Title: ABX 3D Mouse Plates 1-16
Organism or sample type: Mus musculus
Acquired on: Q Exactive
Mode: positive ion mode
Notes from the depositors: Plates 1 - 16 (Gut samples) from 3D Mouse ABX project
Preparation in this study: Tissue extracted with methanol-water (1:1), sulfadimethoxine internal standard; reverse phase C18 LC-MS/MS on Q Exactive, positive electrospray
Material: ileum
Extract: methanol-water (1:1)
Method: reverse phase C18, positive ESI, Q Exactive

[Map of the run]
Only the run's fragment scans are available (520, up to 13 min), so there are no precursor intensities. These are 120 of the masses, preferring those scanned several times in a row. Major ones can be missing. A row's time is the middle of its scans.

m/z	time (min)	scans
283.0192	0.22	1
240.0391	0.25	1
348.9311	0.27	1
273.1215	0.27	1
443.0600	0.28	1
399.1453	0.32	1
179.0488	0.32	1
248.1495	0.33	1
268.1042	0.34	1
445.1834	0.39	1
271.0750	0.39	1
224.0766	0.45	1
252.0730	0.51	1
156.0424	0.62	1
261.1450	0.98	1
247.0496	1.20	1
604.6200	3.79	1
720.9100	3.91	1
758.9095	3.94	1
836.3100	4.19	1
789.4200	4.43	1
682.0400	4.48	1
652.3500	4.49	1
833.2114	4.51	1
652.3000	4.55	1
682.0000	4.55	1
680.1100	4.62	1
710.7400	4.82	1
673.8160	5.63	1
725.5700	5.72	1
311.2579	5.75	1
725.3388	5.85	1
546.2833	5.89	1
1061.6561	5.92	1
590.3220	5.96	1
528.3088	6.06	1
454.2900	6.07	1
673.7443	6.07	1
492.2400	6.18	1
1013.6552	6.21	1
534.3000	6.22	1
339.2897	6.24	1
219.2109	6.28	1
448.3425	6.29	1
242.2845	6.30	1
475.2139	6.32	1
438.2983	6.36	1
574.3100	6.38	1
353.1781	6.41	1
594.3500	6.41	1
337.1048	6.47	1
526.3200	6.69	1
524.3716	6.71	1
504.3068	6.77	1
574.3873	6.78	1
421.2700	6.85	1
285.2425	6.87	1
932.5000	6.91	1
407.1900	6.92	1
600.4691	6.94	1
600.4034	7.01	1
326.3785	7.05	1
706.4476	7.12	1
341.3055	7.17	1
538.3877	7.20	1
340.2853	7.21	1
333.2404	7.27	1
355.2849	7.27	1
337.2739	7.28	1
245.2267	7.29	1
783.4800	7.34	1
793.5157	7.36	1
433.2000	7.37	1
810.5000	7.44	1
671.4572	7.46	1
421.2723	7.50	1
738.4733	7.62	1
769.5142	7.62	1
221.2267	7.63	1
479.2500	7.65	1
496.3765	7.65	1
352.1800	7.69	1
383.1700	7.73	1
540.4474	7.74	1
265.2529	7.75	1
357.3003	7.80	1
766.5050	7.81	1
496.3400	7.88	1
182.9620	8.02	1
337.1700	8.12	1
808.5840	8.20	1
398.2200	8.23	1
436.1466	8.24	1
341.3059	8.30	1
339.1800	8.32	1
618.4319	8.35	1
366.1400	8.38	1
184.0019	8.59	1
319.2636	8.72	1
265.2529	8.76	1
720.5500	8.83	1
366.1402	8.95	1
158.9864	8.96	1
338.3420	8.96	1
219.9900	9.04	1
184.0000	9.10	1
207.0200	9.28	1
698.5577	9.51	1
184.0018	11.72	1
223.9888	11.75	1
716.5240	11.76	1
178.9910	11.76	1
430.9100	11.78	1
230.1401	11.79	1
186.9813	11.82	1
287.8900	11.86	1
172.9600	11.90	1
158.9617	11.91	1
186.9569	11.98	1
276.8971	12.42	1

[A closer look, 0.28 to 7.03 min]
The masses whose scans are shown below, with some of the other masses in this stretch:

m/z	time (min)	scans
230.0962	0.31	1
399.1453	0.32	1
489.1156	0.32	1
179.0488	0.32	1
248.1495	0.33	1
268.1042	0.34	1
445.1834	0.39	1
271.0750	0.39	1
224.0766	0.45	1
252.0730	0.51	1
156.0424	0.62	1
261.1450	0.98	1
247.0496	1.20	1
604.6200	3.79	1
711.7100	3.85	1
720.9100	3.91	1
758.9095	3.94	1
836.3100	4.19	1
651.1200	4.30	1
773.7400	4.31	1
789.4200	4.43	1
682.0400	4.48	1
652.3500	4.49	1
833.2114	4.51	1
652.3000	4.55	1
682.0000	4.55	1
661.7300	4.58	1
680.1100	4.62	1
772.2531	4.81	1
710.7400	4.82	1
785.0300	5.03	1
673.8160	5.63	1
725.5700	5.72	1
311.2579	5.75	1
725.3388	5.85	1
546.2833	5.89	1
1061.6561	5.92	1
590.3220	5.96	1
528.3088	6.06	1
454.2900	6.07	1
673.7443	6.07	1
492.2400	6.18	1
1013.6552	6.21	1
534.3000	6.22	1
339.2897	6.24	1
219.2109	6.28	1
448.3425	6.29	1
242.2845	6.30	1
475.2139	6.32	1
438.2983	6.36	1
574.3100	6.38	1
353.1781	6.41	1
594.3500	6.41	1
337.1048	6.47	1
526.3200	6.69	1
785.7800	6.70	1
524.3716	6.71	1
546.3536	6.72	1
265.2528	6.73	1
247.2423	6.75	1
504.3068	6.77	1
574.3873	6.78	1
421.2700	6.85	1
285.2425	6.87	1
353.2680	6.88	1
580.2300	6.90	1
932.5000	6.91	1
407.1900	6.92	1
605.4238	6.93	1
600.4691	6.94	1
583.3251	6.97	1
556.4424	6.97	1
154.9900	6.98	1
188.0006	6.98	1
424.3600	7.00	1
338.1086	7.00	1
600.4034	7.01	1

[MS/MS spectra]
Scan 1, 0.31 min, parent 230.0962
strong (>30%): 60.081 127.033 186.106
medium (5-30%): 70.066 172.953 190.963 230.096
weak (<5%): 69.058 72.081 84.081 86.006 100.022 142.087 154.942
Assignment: [M]+ of Ergothioneine (C9H16N3O2S); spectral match. C[N+](C)(C)C(Cc1c[nH]c(=S)[nH]1)C(=O)O.
Assigned peaks: 230.096 C9H16N3O2S+ precursor; 186.106 C8H16N3S+; 127.033 C5H7N2S+; 86.006 C3H4NS+; 60.081 C3H10N+ protonated trimethylamine

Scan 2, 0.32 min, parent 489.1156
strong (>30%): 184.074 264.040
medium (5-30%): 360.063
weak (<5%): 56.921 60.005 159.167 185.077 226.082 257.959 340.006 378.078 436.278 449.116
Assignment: C14H27N4O11P2, seen as [M]+. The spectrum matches Citicoline, C[N+](C)(C)CCOP(=O)(O)OP(=O)(O)OCC1OC(n2ccc(N)nc2=O)C(O)C1O (MSI level 2).
Assigned peaks: 360.063 C10H20NO9P2+; 226.082 C9H12N3O4+ (piece *CC1OC(n2ccc(N)nc2=O)C(O)C1O); 184.074 C5H15NO4P+ phosphocholine head group

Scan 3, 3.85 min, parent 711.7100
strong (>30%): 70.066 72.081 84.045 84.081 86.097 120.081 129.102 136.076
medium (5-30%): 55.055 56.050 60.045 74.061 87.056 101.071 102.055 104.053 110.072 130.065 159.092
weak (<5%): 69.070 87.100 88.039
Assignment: Fragments with one fitting formula: 159.092 C10H11N2+, 136.076 C8H10NO+, 130.065 C9H8N+, 129.102 C6H13N2O+, 120.081 C8H10N+, 110.072 C5H8N3+, 102.055 C4H8NO2+, 101.071 C4H9N2O+, 87.056 C3H7N2O+, 86.097 C5H12N+, 84.081 C5H10N+, 84.045 C4H6NO+, 74.061 C3H8NO+, 72.081 C4H10N+, 70.066 C4H8N+, 60.045 C2H6NO+, 56.050 C3H6N+, 55.055 C4H7+. No formula scored well. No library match.

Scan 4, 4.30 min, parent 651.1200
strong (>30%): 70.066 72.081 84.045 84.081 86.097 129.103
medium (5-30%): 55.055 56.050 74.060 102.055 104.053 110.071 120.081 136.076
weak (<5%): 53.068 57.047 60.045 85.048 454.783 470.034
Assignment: Fragments with one fitting formula: 136.076 C8H10NO+, 129.103 C6H13N2O+, 120.081 C8H10N+, 110.071 C5H8N3+, 102.055 C4H8NO2+, 86.097 C5H12N+, 84.081 C5H10N+, 84.045 C4H6NO+, 74.060 C3H8NO+, 72.081 C4H10N+, 70.066 C4H8N+, 56.050 C3H6N+, 55.055 C4H7+. No formula scored well. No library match.

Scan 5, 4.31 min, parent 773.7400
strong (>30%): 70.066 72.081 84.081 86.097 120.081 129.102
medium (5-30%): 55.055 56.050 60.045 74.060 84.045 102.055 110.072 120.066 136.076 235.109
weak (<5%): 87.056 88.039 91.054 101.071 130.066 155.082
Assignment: Fragments with one fitting formula: 136.076 C8H10NO+, 129.102 C6H13N2O+, 120.081 C8H10N+, 120.066 C4H10NO3+, 110.072 C5H8N3+, 102.055 C4H8NO2+, 86.097 C5H12N+, 84.081 C5H10N+, 84.045 C4H6NO+, 74.060 C3H8NO+, 72.081 C4H10N+, 70.066 C4H8N+, 60.045 C2H6NO+, 56.050 C3H6N+, 55.055 C4H7+. No formula scored well. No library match.

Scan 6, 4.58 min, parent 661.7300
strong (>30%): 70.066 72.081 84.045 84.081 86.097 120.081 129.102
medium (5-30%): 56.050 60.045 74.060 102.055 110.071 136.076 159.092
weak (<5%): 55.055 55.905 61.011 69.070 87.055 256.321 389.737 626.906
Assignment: Fragments with one fitting formula: 159.092 C10H11N2+, 136.076 C8H10NO+, 129.102 C6H13N2O+, 120.081 C8H10N+, 110.071 C5H8N3+, 102.055 C4H8NO2+, 86.097 C5H12N+, 84.081 C5H10N+, 84.045 C4H6NO+, 74.060 C3H8NO+, 72.081 C4H10N+, 70.066 C4H8N+, 60.045 C2H6NO+, 56.050 C3H6N+. No formula scored well. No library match.

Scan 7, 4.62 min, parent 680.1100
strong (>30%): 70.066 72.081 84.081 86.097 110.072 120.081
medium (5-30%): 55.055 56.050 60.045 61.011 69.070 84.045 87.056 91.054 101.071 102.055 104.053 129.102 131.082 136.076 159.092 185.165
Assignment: Fragments with one fitting formula: 159.092 C10H11N2+, 136.076 C8H10NO+, 131.082 C5H11N2O2+, 129.102 C6H13N2O+, 120.081 C8H10N+, 110.072 C5H8N3+, 102.055 C4H8NO2+, 101.071 C4H9N2O+, 91.054 C7H7+, 87.056 C3H7N2O+, 86.097 C5H12N+, 84.081 C5H10N+, 84.045 C4H6NO+, 72.081 C4H10N+, 70.066 C4H8N+, 69.070 C5H9+, 60.045 C2H6NO+, 56.050 C3H6N+, 55.055 C4H7+. No formula scored well. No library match.

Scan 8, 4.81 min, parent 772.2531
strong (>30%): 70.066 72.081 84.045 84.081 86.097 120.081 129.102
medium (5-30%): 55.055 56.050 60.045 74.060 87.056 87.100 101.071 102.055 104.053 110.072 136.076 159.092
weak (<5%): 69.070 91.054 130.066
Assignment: Fragments with one fitting formula: 159.092 C10H11N2+, 136.076 C8H10NO+, 129.102 C6H13N2O+, 120.081 C8H10N+, 110.072 C5H8N3+, 102.055 C4H8NO2+, 101.071 C4H9N2O+, 87.056 C3H7N2O+, 86.097 C5H12N+, 84.081 C5H10N+, 84.045 C4H6NO+, 74.060 C3H8NO+, 72.081 C4H10N+, 70.066 C4H8N+, 60.045 C2H6NO+, 56.050 C3H6N+, 55.055 C4H7+. No formula scored well. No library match.

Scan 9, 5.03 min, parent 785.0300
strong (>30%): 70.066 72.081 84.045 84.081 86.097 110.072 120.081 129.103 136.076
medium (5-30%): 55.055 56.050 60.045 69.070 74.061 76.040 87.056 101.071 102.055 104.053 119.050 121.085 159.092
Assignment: Fragments with one fitting formula: 159.092 C10H11N2+, 136.076 C8H10NO+, 129.103 C6H13N2O+, 120.081 C8H10N+, 110.072 C5H8N3+, 102.055 C4H8NO2+, 101.071 C4H9N2O+, 87.056 C3H7N2O+, 86.097 C5H12N+, 84.081 C5H10N+, 84.045 C4H6NO+, 76.040 C2H6NO2+, 74.061 C3H8NO+, 72.081 C4H10N+, 70.066 C4H8N+, 69.070 C5H9+, 60.045 C2H6NO+, 56.050 C3H6N+, 55.055 C4H7+. No formula scored well. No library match.

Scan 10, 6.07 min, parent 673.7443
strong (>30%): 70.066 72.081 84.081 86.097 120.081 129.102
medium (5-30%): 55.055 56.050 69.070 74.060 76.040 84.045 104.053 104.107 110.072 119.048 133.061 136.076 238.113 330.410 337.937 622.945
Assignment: Fragments with one fitting formula: 136.076 C8H10NO+, 129.102 C6H13N2O+, 120.081 C8H10N+, 110.072 C5H8N3+, 104.107 C5H14NO+, 86.097 C5H12N+, 84.081 C5H10N+, 84.045 C4H6NO+, 76.040 C2H6NO2+, 74.060 C3H8NO+, 72.081 C4H10N+, 70.066 C4H8N+, 69.070 C5H9+, 56.050 C3H6N+, 55.055 C4H7+. No formula scored well. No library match.

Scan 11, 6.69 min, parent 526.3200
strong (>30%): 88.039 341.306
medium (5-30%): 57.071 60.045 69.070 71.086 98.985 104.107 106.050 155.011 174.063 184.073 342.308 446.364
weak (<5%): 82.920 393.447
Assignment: Fragments with one fitting formula: 106.050 C3H8NO3+, 104.107 C5H14NO+, 88.039 C3H6NO2+, 71.086 C5H11+, 69.070 C5H9+, 60.045 C2H6NO+, 57.071 C4H9+. No formula scored well. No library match.

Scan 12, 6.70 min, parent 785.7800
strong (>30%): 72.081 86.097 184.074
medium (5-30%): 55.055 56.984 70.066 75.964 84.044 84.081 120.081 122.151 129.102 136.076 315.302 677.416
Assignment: Fragments with one fitting formula: 136.076 C8H10NO+, 120.081 C8H10N+, 86.097 C5H12N+, 84.081 C5H10N+, 84.044 C4H6NO+, 72.081 C4H10N+, 70.066 C4H8N+, 55.055 C4H7+. No formula scored well. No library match.

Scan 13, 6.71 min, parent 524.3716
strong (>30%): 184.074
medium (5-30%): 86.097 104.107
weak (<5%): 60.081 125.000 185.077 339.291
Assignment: Lipid: LPC 18:0 (C26H54NO7P, [M+H]+).
Assigned peaks: 184.074 C5H15NO4P+; 125.000 C2H6O4P+; 104.107 C5H14NO+; 86.097 C5H12N+

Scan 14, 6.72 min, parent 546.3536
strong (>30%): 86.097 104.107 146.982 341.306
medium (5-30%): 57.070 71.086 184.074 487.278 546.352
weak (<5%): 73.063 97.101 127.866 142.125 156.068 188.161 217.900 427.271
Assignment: Comes out with scan 13, and the two masses fit one molecule, C26H54NO7P, as [M+H]+ there and [M+Na]+ here. The ion is then C26H54NNaO7P+.
Assigned peaks: 546.352 C26H54NNaO7P+ precursor; 341.306 C21H41O3+; 146.982 C2H5NaO4P+; 104.107 C5H14NO+; 97.101 C7H13+; 86.097 C5H12N+; 71.086 C5H11+; 57.070 C4H9+

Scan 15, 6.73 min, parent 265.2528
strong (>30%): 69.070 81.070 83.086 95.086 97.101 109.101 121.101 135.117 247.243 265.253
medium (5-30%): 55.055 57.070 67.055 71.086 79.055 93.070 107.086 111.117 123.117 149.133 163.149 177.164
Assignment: C18H34O2, seen as [M+H-H2O]+: FA 18:1.
Assigned peaks: 265.253 C18H33O+ precursor; 247.243 C18H31+; 177.164 C13H21+; 163.149 C12H19+; 149.133 C11H17+; 135.117 C10H15+; 123.117 C9H15+; 121.101 C9H13+; 111.117 C8H15+; 109.101 C8H13+; 107.086 C8H11+; 97.101 C7H13+; 95.086 C7H11+; 93.070 C7H9+; 83.086 C6H11+; 81.070 C6H9+; 79.055 C6H7+; 71.086 C5H11+; 69.070 C5H9+; 67.055 C5H7+; 57.070 C4H9+; 55.055 C4H7+

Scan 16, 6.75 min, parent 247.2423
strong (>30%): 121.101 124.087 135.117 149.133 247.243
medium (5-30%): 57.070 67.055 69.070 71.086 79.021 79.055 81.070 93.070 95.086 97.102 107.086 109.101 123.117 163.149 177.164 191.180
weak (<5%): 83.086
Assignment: Elutes with scan 15, and together they fit one molecule, C18H34O2, as [M+H-H2O]+ there and [M+H-2H2O]+ here. So this ion is probably C18H31+.
Assigned peaks: 247.243 C18H31+ precursor; 191.180 C14H23+; 177.164 C13H21+; 163.149 C12H19+; 149.133 C11H17+; 135.117 C10H15+; 123.117 C9H15+; 121.101 C9H13+; 109.101 C8H13+; 107.086 C8H11+; 97.102 C7H13+; 95.086 C7H11+; 93.070 C7H9+; 83.086 C6H11+; 81.070 C6H9+; 79.055 C6H7+; 71.086 C5H11+; 69.070 C5H9+; 67.055 C5H7+; 57.070 C4H9+

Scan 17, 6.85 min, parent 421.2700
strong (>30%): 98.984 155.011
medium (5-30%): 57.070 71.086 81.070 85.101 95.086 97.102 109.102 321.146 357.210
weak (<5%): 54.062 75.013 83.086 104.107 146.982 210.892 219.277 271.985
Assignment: Best ion formula, uncertain: C21H42O6P+. (p = 0.74).
Structure candidates for C21H41O6P [M+H]+, most likely first: CPA(18:0/0:0), CCCCCCCCCCCCCCCCCC(=O)OCC1COP(=O)(O)O1 0.41; something else 0.59
Assigned peaks: 321.146 C14H26O6P+; 155.011 C3H8O5P+; 109.102 C8H13+; 98.984 H4O4P+; 97.102 C7H13+; 95.086 C7H11+; 85.101 C6H13+; 83.086 C6H11+; 81.070 C6H9+; 71.086 C5H11+; 57.070 C4H9+

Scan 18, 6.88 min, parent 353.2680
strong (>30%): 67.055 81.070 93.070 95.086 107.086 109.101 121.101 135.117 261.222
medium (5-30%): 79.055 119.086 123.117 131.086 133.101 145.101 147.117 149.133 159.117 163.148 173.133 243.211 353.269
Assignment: A weak lead: MG 18:3, C21H36O4, [M+H]+. (p = 0.57).
Assigned peaks: 353.269 C21H37O4+ precursor; 261.222 C18H29O+; 243.211 C18H27+; 173.133 C13H17+; 163.148 C12H19+; 159.117 C12H15+; 149.133 C11H17+; 147.117 C11H15+; 145.101 C11H13+; 135.117 C10H15+; 133.101 C10H13+; 131.086 C10H11+; 123.117 C9H15+; 121.101 C9H13+; 119.086 C9H11+; 109.101 C8H13+; 107.086 C8H11+; 95.086 C7H11+; 93.070 C7H9+; 81.070 C6H9+; 79.055 C6H7+; 67.055 C5H7+

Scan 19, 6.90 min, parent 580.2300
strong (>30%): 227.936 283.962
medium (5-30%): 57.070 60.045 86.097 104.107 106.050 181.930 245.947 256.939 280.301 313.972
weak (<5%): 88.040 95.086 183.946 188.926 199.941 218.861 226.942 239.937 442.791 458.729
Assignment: Fragments with one fitting formula: 106.050 C3H8NO3+, 104.107 C5H14NO+, 86.097 C5H12N+, 60.045 C2H6NO+, 57.070 C4H9+. No formula scored well. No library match.

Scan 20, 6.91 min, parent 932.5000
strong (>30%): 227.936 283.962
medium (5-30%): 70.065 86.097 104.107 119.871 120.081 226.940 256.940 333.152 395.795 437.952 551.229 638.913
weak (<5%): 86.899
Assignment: Fragments with one fitting formula: 120.081 C8H10N+, 104.107 C5H14NO+, 86.097 C5H12N+, 70.065 C4H8N+. No formula scored well. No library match.

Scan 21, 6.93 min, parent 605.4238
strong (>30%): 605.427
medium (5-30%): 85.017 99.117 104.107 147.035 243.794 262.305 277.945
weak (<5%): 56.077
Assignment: Best ion formula, uncertain: C35H58N4NaOS+. A better scan would help confirm this.

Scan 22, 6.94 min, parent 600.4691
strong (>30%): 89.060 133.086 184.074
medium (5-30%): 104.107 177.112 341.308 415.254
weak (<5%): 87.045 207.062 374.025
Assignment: Fragments with one fitting formula: 133.086 C6H13O3+, 104.107 C5H14NO+, 89.060 C4H9O2+. No formula scored well. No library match.

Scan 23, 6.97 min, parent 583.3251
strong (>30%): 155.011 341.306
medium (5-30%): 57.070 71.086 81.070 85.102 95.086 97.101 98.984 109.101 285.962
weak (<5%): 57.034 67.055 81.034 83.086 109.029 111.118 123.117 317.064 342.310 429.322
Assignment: Probably LPI 18:0, C27H53O12P, as [M+H-H2O]+. (p = 0.84).
Assigned peaks: 341.306 C21H41O3+; 155.011 C3H8O5P+; 109.101 C8H13+; 98.984 H4O4P+; 97.101 C7H13+; 95.086 C7H11+; 85.102 C6H13+; 81.070 C6H9+; 71.086 C5H11+; 57.070 C4H9+

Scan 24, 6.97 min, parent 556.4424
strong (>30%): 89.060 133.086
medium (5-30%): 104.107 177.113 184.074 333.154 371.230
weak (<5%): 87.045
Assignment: [M+NH4]+ of C28H58O9; probably Octaethylene glycol monododecyl ether, CCCCCCCCCCCCOCCOCCOCCOCCOCCOCCOCCOCCO or a near isomer. (p = 0.74).
Assigned peaks: 177.113 C8H17O4+; 133.086 C6H13O3+; 89.060 C4H9O2+

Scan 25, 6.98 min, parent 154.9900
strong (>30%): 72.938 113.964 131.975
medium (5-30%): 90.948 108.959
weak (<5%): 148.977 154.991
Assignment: Likely inorganic or metal-containing ion. (p = 0.80)

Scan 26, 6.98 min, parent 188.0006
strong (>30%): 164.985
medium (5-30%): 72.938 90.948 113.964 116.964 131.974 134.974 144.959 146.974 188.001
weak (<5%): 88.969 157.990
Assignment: Likely inorganic or metal-containing ion. (p = 0.80)

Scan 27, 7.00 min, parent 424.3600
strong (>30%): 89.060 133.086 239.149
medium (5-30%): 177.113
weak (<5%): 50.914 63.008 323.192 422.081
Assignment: Fragments with one fitting formula: 133.086 C6H13O3+, 89.060 C4H9O2+. No formula scored well. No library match.

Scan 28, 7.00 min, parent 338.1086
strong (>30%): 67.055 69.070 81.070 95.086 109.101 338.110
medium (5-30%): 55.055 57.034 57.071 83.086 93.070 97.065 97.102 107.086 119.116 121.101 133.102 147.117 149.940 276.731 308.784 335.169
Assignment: Formula only (level 4): ion C12H20NO10+; adduct uncertain.
Assigned peaks: 338.110 C12H20NO10+ precursor; 133.102 C10H13+; 121.101 C9H13+; 109.101 C8H13+; 107.086 C8H11+; 97.102 C7H13+; 97.065 C6H9O+; 95.086 C7H11+; 93.070 C7H9+; 83.086 C6H11+; 81.070 C6H9+; 69.070 C5H9+; 67.055 C5H7+; 57.071 C4H9+; 57.034 C3H5O+; 55.055 C4H7+

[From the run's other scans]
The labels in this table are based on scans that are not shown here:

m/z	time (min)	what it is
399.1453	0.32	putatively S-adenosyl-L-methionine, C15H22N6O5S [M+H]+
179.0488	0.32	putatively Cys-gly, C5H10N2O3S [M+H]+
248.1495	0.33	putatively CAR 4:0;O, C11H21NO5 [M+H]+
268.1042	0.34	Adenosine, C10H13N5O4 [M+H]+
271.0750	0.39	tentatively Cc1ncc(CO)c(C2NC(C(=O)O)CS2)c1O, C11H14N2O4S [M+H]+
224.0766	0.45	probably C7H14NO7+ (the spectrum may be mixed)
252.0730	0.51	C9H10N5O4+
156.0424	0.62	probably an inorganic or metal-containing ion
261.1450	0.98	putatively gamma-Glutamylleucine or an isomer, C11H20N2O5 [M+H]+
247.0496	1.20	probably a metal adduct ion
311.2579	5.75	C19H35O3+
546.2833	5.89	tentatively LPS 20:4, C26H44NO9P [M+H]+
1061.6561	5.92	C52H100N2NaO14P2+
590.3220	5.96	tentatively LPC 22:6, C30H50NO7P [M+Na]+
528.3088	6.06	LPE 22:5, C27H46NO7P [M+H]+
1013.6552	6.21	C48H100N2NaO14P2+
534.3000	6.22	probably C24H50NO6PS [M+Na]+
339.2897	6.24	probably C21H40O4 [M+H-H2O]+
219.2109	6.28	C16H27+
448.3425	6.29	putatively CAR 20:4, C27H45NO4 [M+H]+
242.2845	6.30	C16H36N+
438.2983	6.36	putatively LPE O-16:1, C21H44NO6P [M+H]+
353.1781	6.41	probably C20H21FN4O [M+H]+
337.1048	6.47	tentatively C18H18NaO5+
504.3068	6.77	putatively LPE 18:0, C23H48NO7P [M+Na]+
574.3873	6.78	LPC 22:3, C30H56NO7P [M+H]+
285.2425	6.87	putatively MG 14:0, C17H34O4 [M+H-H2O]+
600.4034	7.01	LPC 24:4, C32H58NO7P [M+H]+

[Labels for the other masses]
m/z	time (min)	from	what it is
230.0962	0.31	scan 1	putatively Ergothioneine, C9H16N3O2S [M]+
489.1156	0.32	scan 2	putatively Citicoline, C14H27N4O11P2 [M]+
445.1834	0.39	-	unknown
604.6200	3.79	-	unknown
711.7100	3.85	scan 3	unknown
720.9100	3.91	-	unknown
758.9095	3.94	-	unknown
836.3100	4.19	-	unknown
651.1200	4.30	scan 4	unknown
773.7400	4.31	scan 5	unknown
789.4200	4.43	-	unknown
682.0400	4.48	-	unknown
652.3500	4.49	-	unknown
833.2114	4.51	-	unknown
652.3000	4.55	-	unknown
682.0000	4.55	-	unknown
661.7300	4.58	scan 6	unknown
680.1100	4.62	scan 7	unknown
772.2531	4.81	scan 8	unknown
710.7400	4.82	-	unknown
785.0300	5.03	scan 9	unknown
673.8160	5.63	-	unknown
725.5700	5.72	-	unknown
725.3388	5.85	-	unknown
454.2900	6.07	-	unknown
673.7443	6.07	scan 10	unknown
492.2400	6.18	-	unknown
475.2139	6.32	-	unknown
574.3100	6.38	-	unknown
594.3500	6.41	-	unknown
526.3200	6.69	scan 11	unknown
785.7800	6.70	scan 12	unknown
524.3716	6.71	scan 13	LPC 18:0, C26H54NO7P [M+H]+
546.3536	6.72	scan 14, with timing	probably [M+Na]+ of the molecule that gives 524.3716 (LPC 18:0)
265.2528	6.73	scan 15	putatively FA 18:1, C18H34O2 [M+H-H2O]+
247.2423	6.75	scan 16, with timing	probably [M+H-2H2O]+ of the molecule that gives 265.2528 (putatively FA 18:1)
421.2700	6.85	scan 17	tentatively C21H42O6P+
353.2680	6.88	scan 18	tentatively MG 18:3, C21H36O4 [M+H]+
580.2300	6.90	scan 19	unknown
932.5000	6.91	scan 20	unknown
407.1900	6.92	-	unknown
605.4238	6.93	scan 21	tentatively C35H58N4NaOS+
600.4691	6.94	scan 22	unknown
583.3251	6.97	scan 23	likely LPI 18:0, C27H53O12P [M+H-H2O]+
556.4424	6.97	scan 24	likely Octaethylene glycol monododecyl ether or an isomer, C28H58O9 [M+NH4]+, usually a lab contaminant
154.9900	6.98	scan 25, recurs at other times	probably an inorganic or metal-containing ion (perhaps background, or a peak's tail)
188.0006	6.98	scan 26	probably an inorganic or metal-containing ion
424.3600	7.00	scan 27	unknown
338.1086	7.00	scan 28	C12H20NO10+

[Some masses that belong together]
- At 6.71 min, 2 masses probably come from one molecule, LPC 18:0 (C26H54NO7P): 524.3716 [M+H]+ and 546.3536 [M+Na]+.
- At 6.73 min, 2 masses probably come from one molecule, putatively FA 18:1 (C18H34O2): 265.2528 [M+H-H2O]+ and 247.2423 [M+H-2H2O]+.